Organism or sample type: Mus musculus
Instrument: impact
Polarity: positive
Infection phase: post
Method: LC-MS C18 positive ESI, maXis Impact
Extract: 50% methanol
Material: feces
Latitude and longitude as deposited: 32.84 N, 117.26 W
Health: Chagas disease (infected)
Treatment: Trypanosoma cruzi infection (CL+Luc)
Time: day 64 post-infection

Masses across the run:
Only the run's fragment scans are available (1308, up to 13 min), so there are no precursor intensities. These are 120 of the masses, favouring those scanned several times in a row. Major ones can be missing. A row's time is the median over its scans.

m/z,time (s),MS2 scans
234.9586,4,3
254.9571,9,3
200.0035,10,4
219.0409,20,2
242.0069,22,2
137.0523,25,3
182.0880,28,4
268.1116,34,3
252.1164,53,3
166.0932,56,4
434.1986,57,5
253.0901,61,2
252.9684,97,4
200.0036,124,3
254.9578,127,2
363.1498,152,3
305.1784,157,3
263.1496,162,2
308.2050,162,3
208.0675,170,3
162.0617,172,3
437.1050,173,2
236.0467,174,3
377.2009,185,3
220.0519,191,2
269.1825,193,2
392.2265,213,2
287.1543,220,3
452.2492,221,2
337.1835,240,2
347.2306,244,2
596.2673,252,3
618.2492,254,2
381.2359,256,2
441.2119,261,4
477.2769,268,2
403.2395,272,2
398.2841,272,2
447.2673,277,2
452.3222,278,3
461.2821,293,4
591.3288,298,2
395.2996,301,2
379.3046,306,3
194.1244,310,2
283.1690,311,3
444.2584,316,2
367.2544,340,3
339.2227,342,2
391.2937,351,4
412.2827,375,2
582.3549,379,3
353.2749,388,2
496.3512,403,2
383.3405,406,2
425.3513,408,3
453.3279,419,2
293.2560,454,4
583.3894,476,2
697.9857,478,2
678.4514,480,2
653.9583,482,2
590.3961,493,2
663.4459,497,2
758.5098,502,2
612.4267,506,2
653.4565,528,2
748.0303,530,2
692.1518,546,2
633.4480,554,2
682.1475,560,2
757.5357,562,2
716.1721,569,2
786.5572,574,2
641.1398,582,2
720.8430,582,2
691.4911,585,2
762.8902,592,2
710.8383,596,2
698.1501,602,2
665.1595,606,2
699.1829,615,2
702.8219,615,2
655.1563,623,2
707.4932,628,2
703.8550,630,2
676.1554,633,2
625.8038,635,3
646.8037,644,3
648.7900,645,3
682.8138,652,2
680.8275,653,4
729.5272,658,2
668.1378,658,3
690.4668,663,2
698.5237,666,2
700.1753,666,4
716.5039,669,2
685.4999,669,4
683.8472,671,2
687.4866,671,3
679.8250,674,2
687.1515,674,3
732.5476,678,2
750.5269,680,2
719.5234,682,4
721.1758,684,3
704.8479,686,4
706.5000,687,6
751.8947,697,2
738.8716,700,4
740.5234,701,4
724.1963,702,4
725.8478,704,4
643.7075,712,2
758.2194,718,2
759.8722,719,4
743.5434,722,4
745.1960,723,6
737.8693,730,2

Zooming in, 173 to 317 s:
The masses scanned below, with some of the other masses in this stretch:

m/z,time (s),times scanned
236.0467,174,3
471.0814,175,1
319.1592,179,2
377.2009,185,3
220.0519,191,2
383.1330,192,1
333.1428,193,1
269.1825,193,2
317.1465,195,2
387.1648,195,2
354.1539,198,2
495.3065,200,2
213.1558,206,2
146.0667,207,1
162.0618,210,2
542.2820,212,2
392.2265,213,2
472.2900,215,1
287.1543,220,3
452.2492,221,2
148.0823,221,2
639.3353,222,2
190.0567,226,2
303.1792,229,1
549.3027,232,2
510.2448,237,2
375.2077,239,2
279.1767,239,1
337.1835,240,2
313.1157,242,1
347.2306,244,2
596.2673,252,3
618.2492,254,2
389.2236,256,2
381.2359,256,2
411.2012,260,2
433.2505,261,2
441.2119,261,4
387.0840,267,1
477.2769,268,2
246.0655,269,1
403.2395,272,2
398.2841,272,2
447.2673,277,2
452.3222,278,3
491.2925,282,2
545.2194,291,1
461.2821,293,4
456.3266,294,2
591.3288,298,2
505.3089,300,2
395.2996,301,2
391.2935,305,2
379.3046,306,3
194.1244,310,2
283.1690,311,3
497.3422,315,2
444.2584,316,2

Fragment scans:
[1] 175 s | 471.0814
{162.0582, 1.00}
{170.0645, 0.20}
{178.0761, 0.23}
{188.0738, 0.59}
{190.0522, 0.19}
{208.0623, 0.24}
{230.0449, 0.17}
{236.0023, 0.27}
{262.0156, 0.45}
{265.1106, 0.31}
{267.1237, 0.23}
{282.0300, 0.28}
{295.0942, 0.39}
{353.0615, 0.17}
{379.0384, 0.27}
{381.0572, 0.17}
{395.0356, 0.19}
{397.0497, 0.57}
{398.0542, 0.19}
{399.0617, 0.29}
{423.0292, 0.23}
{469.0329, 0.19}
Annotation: Likely calcium adduct ion: CaC16H21N3O11+. Confidence 0.53.

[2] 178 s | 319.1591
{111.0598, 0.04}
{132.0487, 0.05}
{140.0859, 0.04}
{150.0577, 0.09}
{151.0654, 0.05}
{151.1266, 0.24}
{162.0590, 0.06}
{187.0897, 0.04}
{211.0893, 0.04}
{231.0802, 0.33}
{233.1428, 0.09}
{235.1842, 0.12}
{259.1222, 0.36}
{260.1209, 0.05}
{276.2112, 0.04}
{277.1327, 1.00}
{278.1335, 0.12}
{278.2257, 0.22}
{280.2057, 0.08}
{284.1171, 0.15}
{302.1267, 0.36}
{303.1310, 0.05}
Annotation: Reads as metal adduct ion. Confidence 0.55.

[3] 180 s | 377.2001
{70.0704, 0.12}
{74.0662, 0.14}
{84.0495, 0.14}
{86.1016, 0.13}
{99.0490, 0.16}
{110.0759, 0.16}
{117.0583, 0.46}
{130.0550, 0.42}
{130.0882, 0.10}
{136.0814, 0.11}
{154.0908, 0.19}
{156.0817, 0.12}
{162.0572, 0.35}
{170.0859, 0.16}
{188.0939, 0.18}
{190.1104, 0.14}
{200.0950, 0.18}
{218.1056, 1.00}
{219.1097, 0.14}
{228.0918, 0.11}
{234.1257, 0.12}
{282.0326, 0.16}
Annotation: No formula scored well. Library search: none.

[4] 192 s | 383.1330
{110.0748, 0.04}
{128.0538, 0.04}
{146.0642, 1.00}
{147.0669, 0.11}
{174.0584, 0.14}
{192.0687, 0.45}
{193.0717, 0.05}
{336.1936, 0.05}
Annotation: Ion formula probably C14H27N2O6S2+. Confidence 0.71. Class: Carboxylic acids and derivatives.
Fragment ions: 146.0642 C6H12NOS+; 174.0584 C7H12NO2S+; 192.0687 C7H14NO3S+ (loss of C7H13NO3S)

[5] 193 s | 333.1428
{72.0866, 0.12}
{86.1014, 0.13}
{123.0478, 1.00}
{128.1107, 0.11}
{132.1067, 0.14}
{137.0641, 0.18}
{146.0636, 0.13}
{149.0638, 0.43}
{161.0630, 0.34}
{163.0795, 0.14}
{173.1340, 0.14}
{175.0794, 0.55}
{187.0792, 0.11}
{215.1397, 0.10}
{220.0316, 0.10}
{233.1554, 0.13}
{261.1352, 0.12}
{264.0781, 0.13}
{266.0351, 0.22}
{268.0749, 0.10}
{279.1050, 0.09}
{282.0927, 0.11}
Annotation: Likely calcium adduct ion: CaC12H27N3O3S+. Confidence 0.52.

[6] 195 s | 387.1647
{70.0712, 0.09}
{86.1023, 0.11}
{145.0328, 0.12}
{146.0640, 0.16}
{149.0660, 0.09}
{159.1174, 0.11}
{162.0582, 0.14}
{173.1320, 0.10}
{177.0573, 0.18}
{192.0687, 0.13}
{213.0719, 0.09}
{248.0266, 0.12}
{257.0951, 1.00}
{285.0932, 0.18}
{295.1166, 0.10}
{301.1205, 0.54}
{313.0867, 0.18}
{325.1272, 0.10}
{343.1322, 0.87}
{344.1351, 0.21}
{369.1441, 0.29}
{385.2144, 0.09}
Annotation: Ranked ion formulas (unconfirmed): C20H24FN4OS+ 0.83. If right, neutral C20H23FN4OS, [M+H]+. If C20H24FN4OS+: assigned product ions: 343.1322 C19H20FN2OS+, 301.1205 C17H18FN2S+, 177.0573 C8H6FN4+, 173.1320 C13H17+, 146.0640 C6H12NOS+. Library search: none.

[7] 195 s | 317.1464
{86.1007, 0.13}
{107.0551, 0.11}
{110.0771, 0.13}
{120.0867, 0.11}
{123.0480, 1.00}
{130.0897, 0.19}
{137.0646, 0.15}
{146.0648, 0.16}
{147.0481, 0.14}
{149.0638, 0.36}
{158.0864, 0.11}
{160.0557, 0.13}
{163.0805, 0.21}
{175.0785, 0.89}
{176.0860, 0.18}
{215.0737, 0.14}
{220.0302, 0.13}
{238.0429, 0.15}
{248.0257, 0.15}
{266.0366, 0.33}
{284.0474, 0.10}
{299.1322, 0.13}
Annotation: Ion formula probably C15H22N2NaO4+. Another ion of the same compound would help confirm this. Some main peaks are unassigned, so the spectrum may be mixed.

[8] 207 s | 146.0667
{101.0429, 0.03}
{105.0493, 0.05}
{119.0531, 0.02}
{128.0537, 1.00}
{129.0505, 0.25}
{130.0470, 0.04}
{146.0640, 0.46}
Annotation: Likely formula C6H11NOS ([M+H]+, ion C6H12NOS+). Confidence 0.87.
Fragment ions: 128.0537 C6H10NS+ (loss of H2O); 146.0640 C6H12NOS+ precursor

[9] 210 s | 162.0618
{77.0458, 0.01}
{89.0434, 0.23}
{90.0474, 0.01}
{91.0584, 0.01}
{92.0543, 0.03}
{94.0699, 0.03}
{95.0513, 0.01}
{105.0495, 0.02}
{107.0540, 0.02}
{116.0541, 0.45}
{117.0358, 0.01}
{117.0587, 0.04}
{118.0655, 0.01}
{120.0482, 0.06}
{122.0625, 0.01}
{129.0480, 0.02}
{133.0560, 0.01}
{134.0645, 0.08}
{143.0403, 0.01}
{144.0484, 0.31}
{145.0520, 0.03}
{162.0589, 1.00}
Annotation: Likely formula C6H11NO2S ([M+H]+, ion C6H12NO2S+). Confidence 0.85.
Fragment ions: 89.0434 C4H9S+ (loss of C2H3NO2); 92.0543 C3H10NS+ (loss of C3H2O2); 107.0540 C4H11OS+ (loss of C2HNO); 116.0541 C5H10NS+ (loss of CH2O2); 120.0482 C4H10NOS+ (loss of C2H2O); 134.0645 C5H12NOS+ (loss of CO); 144.0484 C6H10NOS+ (loss of H2O); 162.0589 C6H12NO2S+ precursor

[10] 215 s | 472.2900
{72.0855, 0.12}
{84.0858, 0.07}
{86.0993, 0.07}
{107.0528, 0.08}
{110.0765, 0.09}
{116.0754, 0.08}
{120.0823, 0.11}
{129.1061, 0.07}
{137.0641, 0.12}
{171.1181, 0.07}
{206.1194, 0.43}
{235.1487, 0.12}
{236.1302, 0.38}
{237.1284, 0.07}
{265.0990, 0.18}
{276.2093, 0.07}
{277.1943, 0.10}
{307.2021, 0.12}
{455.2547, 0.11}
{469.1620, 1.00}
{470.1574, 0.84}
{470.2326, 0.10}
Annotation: No formula scored well. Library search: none.

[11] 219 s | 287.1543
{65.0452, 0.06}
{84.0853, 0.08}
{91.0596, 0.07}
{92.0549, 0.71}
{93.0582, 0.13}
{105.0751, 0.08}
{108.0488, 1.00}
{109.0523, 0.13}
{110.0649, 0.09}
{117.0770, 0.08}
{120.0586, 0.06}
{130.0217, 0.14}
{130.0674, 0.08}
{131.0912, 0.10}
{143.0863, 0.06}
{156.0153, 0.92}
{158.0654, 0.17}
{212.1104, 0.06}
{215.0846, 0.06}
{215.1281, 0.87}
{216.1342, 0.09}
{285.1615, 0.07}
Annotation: No formula scored well. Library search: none.

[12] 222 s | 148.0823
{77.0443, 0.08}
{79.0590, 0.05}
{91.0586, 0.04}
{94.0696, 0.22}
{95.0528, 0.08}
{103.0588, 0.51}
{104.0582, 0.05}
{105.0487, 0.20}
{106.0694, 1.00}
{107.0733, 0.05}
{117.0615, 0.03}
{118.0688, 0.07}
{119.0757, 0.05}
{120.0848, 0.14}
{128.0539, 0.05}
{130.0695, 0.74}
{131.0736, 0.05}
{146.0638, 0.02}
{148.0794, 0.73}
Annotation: Likely formula C6H13NOS ([M+H]+, ion C6H14NOS+). Confidence 0.83.
Fragment ions: 103.0588 C5H11S+ (loss of CH3NO); 106.0694 C4H12NS+ (loss of C2H2O); 118.0688 C5H12NS+ (loss of CH2O); 120.0848 C5H14NS+ (loss of CO); 130.0695 C6H12NS+ (loss of H2O); 148.0794 C6H14NOS+ precursor

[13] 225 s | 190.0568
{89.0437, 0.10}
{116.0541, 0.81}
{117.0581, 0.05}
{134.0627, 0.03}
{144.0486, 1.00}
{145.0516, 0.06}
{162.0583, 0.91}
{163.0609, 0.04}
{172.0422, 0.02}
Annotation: Likely formula C7H11NO3S ([M+H]+, ion C7H12NO3S+). Confidence 0.89. Class: Carboxylic acids and derivatives.
Fragment ions: 89.0437 C4H9S+ (loss of C3H3NO3); 116.0541 C5H10NS+ (loss of C2H2O3); 144.0486 C6H10NOS+ (loss of CH2O2); 162.0583 C6H12NO2S+ (loss of CO)

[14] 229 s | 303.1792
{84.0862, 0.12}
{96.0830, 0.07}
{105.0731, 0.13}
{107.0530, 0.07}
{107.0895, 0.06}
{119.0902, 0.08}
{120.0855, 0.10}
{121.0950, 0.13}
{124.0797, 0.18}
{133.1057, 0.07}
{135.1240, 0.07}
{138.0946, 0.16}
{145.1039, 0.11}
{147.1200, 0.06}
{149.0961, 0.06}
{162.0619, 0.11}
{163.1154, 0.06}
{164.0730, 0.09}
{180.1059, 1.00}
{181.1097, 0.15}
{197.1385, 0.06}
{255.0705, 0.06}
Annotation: Ion formula probably C11H23N6O4+. The call may need more than this one scan. Some main peaks are unassigned, so the spectrum may be mixed.

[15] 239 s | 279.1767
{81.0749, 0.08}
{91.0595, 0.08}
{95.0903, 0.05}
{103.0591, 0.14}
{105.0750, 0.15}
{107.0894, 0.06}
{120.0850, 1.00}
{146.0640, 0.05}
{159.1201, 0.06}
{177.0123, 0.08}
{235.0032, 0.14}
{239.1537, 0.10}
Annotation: Ion formula probably C20H23O+. May be an in-source fragment. Some main peaks are unassigned, so the spectrum may be mixed.

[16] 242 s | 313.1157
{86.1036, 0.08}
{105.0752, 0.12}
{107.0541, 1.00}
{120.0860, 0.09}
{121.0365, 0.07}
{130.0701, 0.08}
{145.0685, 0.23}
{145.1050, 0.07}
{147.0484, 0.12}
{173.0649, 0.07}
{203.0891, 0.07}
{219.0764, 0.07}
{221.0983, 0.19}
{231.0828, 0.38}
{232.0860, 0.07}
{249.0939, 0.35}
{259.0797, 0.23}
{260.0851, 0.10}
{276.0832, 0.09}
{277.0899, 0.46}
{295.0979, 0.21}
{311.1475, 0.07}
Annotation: No formula scored well. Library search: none.

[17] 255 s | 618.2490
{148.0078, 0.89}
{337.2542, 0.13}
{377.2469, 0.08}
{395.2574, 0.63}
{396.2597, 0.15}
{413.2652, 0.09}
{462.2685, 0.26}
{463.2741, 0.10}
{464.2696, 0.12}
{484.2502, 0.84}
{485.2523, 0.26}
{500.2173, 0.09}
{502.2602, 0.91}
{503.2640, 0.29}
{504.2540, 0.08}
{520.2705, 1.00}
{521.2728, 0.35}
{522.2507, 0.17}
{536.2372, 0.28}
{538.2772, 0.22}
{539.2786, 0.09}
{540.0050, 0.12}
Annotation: Ion formula probably C26H46NNaO10PS+. Confidence 0.58.
Ranked candidates for C26H46NO10PS [M+Na]+: 0.15 CC(CCC(=O)NCCS(=O)(=O)O)C1CCC2C3C(O)CC4CC(OP(=O)(O)O)CCC4(C)C3CC(O)C12C; 0.85 not listed
Fragment ions: 148.0078 C4H6NO3S+

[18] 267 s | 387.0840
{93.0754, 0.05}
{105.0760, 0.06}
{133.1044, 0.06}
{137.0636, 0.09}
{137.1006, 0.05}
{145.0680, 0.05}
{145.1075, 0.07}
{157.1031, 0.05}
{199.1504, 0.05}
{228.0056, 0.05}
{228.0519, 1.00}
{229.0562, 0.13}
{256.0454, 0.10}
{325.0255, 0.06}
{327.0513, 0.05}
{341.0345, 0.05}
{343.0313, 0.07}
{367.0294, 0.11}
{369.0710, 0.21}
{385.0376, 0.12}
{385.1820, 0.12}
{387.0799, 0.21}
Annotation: Ranked ion formulas (unconfirmed): C16H14F3N2O6+ 0.34; C16H17F2N2O5S+ 0.11. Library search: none.

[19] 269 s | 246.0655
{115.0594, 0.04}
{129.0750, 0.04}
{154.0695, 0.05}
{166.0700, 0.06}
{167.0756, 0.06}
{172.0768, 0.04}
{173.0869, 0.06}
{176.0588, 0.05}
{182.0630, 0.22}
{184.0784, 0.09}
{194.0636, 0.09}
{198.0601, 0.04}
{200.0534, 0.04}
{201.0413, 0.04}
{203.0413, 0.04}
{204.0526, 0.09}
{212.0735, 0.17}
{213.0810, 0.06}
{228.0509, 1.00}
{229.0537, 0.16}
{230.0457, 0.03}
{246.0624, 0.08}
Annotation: No formula scored well. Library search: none.

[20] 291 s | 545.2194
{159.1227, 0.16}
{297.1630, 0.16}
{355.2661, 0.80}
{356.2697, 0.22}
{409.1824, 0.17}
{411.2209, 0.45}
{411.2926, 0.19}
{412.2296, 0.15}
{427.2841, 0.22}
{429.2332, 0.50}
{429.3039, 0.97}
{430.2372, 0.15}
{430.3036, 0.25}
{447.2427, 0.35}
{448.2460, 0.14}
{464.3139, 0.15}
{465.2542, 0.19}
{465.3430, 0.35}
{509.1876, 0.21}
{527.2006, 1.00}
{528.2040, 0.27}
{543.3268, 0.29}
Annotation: Neutral losses: HPO3 to 465.2542, H3PO4 to 447.2427. No formula scored well. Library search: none.

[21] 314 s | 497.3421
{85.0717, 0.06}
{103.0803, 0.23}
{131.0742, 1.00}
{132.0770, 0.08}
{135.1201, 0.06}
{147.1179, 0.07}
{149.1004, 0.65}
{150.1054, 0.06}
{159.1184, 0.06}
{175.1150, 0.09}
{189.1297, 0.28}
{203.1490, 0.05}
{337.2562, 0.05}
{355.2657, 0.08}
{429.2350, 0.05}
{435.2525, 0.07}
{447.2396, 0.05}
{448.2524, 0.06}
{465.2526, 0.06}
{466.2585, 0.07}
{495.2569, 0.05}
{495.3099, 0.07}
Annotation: No formula scored well. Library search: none.

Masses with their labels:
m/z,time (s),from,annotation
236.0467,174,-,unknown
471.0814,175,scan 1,probably a calcium adduct ion
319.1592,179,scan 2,probably a metal adduct ion
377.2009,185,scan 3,unknown
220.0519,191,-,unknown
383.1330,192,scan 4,tentatively C14H27N2O6S2+
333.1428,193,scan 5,probably a calcium adduct ion
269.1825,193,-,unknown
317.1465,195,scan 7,tentatively C15H22N2NaO4+ (the spectrum may be mixed)
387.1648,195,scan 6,unknown
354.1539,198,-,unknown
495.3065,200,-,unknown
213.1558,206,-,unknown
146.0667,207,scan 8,probably C6H11NOS [M+H]+
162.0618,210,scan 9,probably C6H11NO2S [M+H]+
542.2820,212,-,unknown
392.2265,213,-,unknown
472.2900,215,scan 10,unknown
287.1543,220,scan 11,unknown
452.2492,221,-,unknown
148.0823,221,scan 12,probably C6H13NOS [M+H]+
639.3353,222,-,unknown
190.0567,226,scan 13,probably C7H11NO3S [M+H]+
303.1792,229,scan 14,tentatively C11H23N6O4+ (the spectrum may be mixed)
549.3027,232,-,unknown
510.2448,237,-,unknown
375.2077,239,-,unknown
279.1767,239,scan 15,tentatively C20H23O+ (the spectrum may be mixed)
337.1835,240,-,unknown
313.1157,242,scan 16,unknown
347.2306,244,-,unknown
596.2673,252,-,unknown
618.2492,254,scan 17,tentatively C26H46NNaO10PS+
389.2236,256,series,"likely a PEG-type polymer or detergent, one of a series 44.026 Da apart in neutral mass"
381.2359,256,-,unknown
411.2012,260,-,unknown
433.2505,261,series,"likely a PEG-type polymer or detergent, one of a series 44.026 Da apart in neutral mass"
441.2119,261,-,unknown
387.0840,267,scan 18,unknown
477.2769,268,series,"likely a PEG-type polymer or detergent, one of a series 44.026 Da apart in neutral mass"
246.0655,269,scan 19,unknown
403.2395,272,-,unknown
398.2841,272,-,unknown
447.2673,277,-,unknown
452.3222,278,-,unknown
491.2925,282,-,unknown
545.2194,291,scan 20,unknown
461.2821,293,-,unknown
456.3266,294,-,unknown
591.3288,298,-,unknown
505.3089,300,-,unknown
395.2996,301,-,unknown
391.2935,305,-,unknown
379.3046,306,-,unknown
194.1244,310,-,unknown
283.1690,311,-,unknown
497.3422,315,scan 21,unknown
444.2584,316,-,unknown